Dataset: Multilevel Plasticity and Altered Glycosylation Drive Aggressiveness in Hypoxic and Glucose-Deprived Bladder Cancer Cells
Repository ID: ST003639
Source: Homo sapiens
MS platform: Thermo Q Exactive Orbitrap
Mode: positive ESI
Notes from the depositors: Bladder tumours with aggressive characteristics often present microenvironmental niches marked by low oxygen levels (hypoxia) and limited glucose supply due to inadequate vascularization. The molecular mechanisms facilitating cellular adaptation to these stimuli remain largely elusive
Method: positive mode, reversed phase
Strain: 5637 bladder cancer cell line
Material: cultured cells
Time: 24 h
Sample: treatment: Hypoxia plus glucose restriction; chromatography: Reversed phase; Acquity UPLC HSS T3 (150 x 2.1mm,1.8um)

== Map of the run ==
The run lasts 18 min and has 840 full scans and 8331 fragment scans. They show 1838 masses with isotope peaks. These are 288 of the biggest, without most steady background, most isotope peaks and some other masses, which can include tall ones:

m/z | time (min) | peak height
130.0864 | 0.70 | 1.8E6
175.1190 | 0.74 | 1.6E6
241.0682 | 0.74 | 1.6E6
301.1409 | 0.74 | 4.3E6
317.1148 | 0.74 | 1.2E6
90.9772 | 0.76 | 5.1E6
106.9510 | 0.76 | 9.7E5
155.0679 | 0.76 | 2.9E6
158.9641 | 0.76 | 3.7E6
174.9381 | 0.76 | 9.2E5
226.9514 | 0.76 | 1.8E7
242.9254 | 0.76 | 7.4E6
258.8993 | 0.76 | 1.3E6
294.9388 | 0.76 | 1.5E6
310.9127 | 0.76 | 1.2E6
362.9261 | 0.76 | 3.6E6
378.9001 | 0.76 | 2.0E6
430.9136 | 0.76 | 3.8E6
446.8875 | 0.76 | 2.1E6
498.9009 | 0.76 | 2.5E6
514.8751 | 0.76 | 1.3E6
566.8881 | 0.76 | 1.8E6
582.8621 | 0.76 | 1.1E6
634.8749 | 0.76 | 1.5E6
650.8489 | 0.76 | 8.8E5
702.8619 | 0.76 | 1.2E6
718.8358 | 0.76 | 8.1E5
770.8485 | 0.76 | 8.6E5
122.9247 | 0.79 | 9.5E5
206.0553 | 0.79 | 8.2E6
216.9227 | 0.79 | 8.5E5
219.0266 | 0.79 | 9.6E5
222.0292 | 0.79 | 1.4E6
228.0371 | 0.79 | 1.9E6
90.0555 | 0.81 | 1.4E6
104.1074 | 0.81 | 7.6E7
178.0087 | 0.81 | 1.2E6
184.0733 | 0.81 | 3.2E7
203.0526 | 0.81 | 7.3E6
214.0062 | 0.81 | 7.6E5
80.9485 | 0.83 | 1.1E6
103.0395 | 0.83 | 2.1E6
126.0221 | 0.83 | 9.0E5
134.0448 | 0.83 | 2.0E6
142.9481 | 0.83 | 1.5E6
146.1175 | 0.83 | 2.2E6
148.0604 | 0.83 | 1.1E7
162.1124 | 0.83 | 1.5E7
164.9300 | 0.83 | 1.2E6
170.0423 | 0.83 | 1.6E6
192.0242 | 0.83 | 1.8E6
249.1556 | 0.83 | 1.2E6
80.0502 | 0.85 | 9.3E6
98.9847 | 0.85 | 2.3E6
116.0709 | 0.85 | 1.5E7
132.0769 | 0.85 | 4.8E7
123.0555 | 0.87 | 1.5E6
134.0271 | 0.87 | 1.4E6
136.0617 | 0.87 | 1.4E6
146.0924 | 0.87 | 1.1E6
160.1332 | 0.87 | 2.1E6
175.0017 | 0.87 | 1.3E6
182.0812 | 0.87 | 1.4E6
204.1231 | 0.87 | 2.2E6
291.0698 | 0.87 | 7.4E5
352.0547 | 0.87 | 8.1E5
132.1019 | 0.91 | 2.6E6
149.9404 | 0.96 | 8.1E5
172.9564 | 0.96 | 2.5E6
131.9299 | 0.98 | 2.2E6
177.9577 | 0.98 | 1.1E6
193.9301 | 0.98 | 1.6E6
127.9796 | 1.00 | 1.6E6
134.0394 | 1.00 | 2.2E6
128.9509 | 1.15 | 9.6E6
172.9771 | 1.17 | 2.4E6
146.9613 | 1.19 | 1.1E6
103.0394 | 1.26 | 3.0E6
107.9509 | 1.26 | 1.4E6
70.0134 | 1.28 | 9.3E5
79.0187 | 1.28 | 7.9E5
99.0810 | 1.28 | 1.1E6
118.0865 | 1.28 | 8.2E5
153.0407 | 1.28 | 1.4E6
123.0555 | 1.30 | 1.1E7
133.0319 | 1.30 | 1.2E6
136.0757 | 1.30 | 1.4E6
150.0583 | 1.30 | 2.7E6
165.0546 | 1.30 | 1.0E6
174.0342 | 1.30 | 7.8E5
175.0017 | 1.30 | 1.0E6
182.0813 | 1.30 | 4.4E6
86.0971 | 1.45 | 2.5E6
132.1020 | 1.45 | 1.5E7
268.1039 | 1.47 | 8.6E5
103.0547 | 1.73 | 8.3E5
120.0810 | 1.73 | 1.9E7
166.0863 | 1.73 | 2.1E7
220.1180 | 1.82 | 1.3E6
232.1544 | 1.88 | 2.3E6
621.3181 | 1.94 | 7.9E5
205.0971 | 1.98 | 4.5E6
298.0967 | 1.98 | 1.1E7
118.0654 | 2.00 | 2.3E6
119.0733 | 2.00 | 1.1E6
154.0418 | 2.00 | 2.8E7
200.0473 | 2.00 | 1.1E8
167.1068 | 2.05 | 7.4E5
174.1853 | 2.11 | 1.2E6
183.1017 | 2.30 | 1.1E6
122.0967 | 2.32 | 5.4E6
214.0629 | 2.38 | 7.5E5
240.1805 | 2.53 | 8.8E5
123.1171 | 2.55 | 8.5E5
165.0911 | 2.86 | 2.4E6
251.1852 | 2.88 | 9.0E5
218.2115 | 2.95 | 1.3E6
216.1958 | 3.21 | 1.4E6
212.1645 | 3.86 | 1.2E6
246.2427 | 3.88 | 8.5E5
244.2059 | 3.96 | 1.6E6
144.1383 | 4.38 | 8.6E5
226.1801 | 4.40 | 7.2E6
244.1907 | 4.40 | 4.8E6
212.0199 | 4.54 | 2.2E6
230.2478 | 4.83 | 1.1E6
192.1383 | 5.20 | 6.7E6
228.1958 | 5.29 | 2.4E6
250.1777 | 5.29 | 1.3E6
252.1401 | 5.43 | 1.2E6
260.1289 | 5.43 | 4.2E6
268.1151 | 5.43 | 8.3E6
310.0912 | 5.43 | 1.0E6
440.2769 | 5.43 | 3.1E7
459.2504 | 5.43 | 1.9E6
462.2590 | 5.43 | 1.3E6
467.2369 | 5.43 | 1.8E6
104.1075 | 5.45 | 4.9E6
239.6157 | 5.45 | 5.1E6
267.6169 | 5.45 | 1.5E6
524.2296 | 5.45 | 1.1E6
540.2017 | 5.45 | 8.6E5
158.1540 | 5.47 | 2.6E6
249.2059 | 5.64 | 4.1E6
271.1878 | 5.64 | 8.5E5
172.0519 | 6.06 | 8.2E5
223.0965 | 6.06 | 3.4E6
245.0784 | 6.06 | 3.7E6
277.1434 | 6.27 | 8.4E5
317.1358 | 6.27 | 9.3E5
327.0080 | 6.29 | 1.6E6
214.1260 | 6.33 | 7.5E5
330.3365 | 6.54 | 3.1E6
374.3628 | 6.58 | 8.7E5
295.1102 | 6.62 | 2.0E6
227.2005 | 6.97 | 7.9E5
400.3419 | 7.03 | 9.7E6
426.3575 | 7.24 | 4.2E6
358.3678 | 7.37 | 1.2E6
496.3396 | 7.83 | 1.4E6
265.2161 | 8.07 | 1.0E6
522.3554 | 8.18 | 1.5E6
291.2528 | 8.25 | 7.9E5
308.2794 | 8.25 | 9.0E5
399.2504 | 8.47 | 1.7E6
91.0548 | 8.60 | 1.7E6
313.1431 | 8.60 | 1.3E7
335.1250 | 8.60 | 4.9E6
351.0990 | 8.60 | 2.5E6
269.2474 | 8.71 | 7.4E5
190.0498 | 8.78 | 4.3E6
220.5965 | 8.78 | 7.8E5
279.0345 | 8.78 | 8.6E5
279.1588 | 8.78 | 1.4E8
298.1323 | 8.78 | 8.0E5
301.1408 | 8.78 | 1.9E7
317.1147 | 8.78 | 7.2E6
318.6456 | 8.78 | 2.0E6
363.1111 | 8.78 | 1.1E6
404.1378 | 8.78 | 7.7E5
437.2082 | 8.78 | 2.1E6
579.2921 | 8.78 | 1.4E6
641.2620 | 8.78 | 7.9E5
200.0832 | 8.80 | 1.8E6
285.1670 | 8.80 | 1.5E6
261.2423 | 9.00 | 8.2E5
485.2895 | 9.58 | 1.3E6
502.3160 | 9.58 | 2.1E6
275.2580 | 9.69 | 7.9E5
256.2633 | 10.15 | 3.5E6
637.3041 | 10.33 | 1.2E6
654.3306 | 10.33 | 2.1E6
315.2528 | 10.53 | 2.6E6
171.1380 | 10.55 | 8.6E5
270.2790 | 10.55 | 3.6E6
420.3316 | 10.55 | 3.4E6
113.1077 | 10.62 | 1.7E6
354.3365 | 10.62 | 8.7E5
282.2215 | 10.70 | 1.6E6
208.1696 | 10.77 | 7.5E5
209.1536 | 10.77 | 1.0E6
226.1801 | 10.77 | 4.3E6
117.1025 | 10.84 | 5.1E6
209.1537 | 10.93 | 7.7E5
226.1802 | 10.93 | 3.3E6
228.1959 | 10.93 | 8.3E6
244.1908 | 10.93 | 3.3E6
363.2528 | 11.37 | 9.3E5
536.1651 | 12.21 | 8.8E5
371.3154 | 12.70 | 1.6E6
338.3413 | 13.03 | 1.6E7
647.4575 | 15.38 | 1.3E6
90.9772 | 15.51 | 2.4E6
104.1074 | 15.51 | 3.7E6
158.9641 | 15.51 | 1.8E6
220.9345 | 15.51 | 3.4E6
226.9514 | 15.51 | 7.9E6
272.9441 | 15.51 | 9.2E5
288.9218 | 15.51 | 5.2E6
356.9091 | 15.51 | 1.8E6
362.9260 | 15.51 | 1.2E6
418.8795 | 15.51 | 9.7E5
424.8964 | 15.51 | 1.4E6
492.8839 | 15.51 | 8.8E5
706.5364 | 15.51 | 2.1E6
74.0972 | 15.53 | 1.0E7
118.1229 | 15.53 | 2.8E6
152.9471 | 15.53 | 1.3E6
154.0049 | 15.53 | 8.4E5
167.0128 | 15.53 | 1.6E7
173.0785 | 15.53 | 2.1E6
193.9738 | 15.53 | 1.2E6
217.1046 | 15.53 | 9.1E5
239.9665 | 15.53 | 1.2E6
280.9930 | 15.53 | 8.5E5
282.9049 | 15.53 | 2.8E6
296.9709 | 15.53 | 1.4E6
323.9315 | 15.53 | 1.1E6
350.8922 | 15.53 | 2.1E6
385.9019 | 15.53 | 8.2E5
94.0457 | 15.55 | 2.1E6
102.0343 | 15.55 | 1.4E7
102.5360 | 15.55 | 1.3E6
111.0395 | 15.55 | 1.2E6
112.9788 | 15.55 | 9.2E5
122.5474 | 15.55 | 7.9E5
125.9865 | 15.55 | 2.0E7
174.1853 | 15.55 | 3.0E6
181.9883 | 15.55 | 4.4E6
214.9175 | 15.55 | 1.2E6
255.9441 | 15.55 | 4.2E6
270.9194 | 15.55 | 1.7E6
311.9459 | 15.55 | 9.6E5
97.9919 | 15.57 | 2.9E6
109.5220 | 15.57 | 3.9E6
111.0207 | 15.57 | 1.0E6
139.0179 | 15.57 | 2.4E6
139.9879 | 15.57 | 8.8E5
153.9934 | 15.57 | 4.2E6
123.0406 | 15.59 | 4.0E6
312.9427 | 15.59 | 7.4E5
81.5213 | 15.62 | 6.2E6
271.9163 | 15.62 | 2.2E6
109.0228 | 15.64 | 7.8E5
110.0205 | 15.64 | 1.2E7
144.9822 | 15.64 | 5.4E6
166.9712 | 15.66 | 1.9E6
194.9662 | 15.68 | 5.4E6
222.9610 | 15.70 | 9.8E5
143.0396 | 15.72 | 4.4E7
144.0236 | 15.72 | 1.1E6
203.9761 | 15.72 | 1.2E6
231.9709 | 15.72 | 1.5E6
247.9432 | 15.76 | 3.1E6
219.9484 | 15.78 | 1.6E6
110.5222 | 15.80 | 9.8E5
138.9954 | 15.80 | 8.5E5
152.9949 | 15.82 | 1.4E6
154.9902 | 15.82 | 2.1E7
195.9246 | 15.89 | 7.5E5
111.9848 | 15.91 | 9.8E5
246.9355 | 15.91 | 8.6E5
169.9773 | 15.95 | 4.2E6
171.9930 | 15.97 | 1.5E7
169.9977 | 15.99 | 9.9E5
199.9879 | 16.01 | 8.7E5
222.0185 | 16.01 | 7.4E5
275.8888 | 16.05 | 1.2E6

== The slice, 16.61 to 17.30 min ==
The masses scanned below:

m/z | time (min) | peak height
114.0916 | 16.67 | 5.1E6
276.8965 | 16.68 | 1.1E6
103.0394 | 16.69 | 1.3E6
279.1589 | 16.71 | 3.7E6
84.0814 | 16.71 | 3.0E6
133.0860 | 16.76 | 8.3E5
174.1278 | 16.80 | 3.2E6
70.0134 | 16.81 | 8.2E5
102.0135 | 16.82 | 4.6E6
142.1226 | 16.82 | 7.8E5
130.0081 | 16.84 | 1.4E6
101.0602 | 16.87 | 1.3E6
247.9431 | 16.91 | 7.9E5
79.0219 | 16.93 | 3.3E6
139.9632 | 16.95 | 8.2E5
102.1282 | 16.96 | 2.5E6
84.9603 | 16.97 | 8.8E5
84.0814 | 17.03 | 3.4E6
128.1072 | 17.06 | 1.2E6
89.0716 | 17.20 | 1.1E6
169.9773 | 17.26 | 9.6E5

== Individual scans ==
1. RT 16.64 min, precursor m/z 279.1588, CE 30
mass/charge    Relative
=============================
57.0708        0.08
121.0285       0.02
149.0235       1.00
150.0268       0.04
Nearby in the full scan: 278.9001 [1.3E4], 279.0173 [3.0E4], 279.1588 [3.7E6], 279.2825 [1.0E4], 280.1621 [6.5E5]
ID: Tentatively Dibutyl phthalate, CCCCOC(=O)c1ccccc1C(=O)OCCCC or a related isomer (C16H22O4, [M+H]+). Class: Benzene and substituted derivatives.
Peaks:
- 57.0708 C4H9+
- 149.0235 C8H5O3+ loss of C8H18O

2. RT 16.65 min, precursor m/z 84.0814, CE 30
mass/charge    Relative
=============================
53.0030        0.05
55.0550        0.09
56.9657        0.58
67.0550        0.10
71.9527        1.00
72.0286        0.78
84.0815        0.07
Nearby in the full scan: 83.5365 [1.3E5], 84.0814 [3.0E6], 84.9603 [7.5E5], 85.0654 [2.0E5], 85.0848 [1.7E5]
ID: By mass alone: 67.0550 C5H7+, 55.0550 C4H7+. No formula scored well. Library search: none.

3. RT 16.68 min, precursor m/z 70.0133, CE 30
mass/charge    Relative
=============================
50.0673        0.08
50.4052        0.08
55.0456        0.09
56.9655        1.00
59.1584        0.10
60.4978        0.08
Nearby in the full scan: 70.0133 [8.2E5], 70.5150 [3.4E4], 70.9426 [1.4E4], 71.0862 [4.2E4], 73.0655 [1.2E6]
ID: Likely inorganic or metal-containing ion. This scan alone may not settle the call.

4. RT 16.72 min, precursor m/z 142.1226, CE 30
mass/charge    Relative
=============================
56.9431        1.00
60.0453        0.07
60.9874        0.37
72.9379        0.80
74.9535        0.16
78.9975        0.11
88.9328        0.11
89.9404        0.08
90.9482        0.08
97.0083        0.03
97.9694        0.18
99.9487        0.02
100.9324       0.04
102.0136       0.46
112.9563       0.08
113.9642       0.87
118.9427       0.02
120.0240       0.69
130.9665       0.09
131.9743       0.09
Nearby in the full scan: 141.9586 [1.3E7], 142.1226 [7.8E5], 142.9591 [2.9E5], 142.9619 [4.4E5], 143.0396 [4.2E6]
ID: Tentative composition C8H16NO+. This spectrum alone may not be enough to confirm it. Some main peaks are unassigned, so the spectrum may be mixed. The spectrum may be mixed.

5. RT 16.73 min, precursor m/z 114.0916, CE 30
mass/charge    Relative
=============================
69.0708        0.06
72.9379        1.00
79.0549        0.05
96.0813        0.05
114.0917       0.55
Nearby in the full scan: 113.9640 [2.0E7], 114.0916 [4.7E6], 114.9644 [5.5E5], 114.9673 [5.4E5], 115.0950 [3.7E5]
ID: Tentative composition C6H12NO+. Some main peaks are unassigned, so the spectrum may be mixed. The spectrum may be mixed.

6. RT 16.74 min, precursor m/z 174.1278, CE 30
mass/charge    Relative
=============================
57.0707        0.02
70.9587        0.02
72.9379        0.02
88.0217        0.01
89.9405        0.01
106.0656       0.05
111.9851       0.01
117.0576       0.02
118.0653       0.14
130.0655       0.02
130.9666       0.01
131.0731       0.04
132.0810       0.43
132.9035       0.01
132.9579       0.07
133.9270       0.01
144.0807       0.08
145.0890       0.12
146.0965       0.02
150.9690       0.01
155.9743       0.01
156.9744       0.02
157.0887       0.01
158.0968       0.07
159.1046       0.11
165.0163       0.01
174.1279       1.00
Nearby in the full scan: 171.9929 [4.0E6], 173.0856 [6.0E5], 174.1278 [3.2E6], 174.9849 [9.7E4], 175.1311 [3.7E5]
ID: Likely 2,2,4-Trimethyl-1,2-dihydroquinoline, CC1=CC(C)(C)Nc2ccccc21 (C12H15N, [M+H]+). Class: Quinolines and derivatives.
Peaks:
- 57.0707 C4H9+ loss of C8H7N
- 106.0656 C7H8N+ loss of C5H8
- 118.0653 C8H8N+ loss of C4H8
- 130.0655 C9H8N+ loss of C3H8
- 132.0810 C9H10N+ loss of C3H6
- 144.0807 C10H10N+ loss of C2H6
- 145.0890 C10H11N+•
- 146.0965 C10H12N+ loss of C2H4
- 158.0968 C11H12N+ loss of CH4
- 159.1046 C11H13N+•
- 174.1279 precursor
Candidates for C12H15N [M+H]+, with the chance of each:
- 2,2,4-Trimethyl-1,2-dihydroquinoline, CC1=CC(C)(C)Nc2ccccc21 (0.86)
- none of these (0.14)

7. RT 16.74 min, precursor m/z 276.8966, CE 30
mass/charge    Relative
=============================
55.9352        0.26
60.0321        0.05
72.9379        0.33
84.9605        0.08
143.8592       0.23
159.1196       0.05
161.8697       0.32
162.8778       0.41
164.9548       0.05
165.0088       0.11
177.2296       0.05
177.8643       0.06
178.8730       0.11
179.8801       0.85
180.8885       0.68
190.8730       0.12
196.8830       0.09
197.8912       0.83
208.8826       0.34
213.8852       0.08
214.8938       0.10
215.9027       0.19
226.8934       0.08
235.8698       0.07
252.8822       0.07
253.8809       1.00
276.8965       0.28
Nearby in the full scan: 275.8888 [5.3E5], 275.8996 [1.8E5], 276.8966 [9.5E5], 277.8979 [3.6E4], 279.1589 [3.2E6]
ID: Likely inorganic or metal-containing ion.

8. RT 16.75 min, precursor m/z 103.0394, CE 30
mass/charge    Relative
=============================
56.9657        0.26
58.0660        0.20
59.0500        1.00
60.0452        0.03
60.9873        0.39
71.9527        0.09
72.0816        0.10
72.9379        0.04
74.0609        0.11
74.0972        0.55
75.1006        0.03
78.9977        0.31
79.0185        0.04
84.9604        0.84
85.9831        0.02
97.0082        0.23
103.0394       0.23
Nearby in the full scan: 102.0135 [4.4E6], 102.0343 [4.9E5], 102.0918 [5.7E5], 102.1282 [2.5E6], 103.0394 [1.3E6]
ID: Tentative composition C4H7O3+. This spectrum alone may not be enough to confirm it.

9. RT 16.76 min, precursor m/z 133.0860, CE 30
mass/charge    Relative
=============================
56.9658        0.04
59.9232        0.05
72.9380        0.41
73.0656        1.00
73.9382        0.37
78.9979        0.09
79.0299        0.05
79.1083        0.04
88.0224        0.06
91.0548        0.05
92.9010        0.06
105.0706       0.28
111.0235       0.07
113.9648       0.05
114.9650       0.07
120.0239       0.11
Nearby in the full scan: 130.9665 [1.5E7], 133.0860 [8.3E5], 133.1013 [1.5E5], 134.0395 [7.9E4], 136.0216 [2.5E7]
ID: Likely formula C6H12O3 ([M+H]+, ion C6H13O3+). Some main peaks are unassigned, so the spectrum may be mixed.

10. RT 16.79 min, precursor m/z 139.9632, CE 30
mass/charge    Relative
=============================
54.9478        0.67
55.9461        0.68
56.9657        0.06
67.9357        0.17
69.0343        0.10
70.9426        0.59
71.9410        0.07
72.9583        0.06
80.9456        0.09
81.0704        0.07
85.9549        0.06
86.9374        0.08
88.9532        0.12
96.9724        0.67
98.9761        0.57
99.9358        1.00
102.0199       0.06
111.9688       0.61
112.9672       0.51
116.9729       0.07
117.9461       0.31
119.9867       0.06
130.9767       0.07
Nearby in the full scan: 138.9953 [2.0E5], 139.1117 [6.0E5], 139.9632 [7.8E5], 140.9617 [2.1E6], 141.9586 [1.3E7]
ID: Likely inorganic or metal-containing ion.

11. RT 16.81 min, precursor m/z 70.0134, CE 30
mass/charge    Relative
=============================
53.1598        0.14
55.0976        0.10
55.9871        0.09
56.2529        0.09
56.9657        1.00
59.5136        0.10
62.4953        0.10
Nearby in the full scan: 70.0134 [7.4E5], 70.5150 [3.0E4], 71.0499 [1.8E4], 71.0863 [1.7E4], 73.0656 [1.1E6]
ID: Likely inorganic or metal-containing ion. This scan alone may not settle the call.

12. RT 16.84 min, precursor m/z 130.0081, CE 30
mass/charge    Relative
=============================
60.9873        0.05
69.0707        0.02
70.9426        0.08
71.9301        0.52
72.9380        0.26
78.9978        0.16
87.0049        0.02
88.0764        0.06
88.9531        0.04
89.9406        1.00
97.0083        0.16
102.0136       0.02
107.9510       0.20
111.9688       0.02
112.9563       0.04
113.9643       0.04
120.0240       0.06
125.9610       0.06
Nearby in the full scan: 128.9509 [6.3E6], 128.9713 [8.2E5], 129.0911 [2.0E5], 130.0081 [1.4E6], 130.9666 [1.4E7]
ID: Likely inorganic or metal-containing ion.

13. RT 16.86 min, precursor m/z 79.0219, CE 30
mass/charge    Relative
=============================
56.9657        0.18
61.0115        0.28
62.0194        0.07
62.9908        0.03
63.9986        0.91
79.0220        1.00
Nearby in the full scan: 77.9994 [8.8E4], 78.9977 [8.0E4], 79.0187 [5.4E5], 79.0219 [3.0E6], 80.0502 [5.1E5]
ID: Tentative composition C2H7OS+.
Peaks:
- 61.0115 C2H5S+ loss of H2O
- 79.0220 precursor
Candidates for C2H6OS [M+H]+, with the chance of each:
- Dimethyl sulfoxide, C[S+](C)[O-] (0.41)
- 2-Mercaptoethanol, OCCS (0.04)
- none of these (0.55)

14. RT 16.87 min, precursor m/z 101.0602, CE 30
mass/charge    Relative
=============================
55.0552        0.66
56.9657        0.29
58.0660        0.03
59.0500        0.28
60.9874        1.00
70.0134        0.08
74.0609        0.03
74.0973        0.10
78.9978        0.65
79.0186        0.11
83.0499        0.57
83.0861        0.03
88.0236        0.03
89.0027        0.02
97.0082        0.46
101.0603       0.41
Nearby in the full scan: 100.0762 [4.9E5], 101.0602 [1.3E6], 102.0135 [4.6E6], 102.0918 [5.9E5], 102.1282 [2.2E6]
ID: Likely formula C5H8O2 ([M+H]+, ion C5H9O2+). Some main peaks are unassigned, so the spectrum may be mixed.

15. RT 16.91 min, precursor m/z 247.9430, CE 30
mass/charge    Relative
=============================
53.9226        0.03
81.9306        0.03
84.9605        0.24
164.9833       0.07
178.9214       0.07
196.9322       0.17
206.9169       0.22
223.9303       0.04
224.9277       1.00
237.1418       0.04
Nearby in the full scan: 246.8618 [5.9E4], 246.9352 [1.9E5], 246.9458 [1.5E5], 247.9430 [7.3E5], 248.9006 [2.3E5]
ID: Likely inorganic or metal-containing ion.

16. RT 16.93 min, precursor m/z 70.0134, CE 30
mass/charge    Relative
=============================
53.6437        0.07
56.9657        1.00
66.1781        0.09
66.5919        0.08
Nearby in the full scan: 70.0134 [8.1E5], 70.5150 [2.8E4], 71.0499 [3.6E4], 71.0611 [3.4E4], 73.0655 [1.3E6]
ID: Likely inorganic or metal-containing ion. This scan alone may not settle the call.

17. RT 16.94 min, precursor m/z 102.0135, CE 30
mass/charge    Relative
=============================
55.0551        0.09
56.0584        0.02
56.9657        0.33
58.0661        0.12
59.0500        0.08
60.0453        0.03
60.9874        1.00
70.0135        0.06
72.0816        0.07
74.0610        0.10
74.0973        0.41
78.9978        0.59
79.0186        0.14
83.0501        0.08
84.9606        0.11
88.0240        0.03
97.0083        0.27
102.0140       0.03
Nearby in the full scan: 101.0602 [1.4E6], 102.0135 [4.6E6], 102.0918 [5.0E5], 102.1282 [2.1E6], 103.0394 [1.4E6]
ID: No formula scored well. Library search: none.

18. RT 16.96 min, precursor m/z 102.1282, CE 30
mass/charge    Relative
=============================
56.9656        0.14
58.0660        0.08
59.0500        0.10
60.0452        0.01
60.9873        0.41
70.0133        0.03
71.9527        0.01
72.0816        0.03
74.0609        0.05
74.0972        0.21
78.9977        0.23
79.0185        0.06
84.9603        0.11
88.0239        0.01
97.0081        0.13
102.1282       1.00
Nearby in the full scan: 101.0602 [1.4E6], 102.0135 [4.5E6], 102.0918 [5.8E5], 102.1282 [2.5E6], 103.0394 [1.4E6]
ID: Precursor loses C2H4 to 74.0972. By mass alone: 74.0972 C4H12N+, 72.0816 C4H10N+, 58.0660 C3H8N+. No formula scored well. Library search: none. The spectrum may be mixed.

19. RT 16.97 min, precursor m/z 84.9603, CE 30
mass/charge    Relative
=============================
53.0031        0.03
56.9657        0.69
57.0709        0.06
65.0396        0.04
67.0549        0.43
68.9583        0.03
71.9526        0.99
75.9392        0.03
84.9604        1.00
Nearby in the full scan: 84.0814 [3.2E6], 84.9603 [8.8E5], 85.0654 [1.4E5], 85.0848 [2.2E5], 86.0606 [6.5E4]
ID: Likely inorganic or metal-containing ion.

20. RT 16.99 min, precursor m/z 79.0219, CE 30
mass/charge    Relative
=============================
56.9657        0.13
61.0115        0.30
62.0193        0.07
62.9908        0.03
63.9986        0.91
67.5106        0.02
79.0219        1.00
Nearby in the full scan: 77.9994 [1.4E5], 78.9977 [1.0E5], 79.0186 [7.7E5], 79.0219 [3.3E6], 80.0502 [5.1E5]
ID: Tentative composition C2H7OS+.
Peaks:
- 61.0115 C2H5S+ loss of H2O
- 79.0219 precursor
Candidates for C2H6OS [M+H]+, with the chance of each:
- Dimethyl sulfoxide, C[S+](C)[O-] (0.41)
- 2-Mercaptoethanol, OCCS (0.04)
- none of these (0.55)

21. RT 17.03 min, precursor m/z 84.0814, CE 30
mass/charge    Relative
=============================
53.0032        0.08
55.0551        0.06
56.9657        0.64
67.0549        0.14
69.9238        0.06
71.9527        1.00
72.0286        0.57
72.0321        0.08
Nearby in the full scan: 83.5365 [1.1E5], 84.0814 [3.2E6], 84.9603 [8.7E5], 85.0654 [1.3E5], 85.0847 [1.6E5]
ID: Precursor loses NH3 to 67.0549. By mass alone: 67.0549 C5H7+, 55.0551 C4H7+. No formula scored well. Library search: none.

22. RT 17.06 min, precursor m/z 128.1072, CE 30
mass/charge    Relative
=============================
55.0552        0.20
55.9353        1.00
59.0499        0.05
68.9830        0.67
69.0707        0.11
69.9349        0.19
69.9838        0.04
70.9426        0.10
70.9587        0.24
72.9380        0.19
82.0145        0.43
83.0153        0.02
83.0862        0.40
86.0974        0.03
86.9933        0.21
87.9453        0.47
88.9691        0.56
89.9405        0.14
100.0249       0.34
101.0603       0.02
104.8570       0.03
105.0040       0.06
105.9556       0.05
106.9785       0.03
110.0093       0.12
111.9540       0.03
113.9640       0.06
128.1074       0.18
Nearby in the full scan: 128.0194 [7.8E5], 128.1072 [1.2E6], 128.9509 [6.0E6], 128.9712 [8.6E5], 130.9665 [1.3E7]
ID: Tentative composition C7H14NO+. This spectrum alone may not be enough to confirm it. Some main peaks are unassigned, so the spectrum may be mixed.

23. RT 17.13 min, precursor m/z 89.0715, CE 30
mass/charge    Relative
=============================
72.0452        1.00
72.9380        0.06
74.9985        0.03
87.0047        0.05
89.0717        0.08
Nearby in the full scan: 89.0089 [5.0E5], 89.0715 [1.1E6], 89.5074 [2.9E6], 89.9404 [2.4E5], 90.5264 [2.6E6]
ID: Likely formula C3H8N2O ([M+H]+, ion C3H9N2O+). The spectrum may be mixed.
Peaks:
- 72.0452 C3H6NO+ loss of NH3
- 89.0717 precursor
Candidates for C3H8N2O [M+H]+, with the chance of each:
- 1,1-Dimethylurea, CN(C)C(N)=O (0.07)
- beta-alaninamide, NCCC(N)=O (0.07)
- none of these (0.86)

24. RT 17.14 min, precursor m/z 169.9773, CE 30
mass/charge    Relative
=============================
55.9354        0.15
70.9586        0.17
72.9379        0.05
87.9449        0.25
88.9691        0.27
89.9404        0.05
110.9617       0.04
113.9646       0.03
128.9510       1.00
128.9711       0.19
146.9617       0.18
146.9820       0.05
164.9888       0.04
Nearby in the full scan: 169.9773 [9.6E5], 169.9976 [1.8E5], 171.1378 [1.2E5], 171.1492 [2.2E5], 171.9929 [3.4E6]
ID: Likely inorganic or metal-containing ion.

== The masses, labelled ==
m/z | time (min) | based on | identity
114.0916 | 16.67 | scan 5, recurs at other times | tentatively C6H12NO+ (the spectrum may be mixed) (perhaps background, or a peak's tail)
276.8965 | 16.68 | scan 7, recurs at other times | probably an inorganic or metal-containing ion (perhaps background, or a peak's tail)
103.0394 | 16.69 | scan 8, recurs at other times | tentatively C4H7O3+ (perhaps background, or a peak's tail)
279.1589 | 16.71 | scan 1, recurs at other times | tentatively Dibutyl phthalate or an isomer, C16H22O4 [M+H]+, usually a lab contaminant (perhaps background, or a peak's tail)
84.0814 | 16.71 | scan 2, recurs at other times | no label (perhaps background, or a peak's tail)
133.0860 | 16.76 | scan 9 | probably C6H12O3 [M+H]+ (the spectrum may be mixed)
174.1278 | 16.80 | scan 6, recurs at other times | likely 2,2,4-Trimethyl-1,2-dihydroquinoline, C12H15N [M+H]+, usually a lab contaminant (perhaps background, or a peak's tail)
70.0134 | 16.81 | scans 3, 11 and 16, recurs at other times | probably an inorganic or metal-containing ion (perhaps background, or a peak's tail)
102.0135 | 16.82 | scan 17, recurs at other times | no label (perhaps background, or a peak's tail)
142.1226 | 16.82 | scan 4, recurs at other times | tentatively C8H16NO+ (the spectrum may be mixed) (perhaps background, or a peak's tail)
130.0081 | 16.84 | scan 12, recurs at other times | probably an inorganic or metal-containing ion (perhaps background, or a peak's tail)
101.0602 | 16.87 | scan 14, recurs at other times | probably C5H8O2 [M+H]+ (the spectrum may be mixed) (perhaps background, or a peak's tail)
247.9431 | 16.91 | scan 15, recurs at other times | probably an inorganic or metal-containing ion (perhaps background, or a peak's tail)
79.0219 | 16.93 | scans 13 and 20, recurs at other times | tentatively C2H7OS+ (perhaps background, or a peak's tail)
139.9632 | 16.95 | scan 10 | probably an inorganic or metal-containing ion
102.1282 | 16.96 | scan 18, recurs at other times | no label (perhaps background, or a peak's tail)
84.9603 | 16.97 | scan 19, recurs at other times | probably an inorganic or metal-containing ion (perhaps background, or a peak's tail)
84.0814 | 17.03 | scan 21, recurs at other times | no label (perhaps background, or a peak's tail)
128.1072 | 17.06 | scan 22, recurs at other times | tentatively C7H14NO+ (the spectrum may be mixed) (perhaps background, or a peak's tail)
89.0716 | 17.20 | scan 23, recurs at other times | probably C3H8N2O [M+H]+ (the spectrum may be mixed) (perhaps background, or a peak's tail)
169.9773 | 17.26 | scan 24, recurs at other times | probably an inorganic or metal-containing ion (perhaps background, or a peak's tail)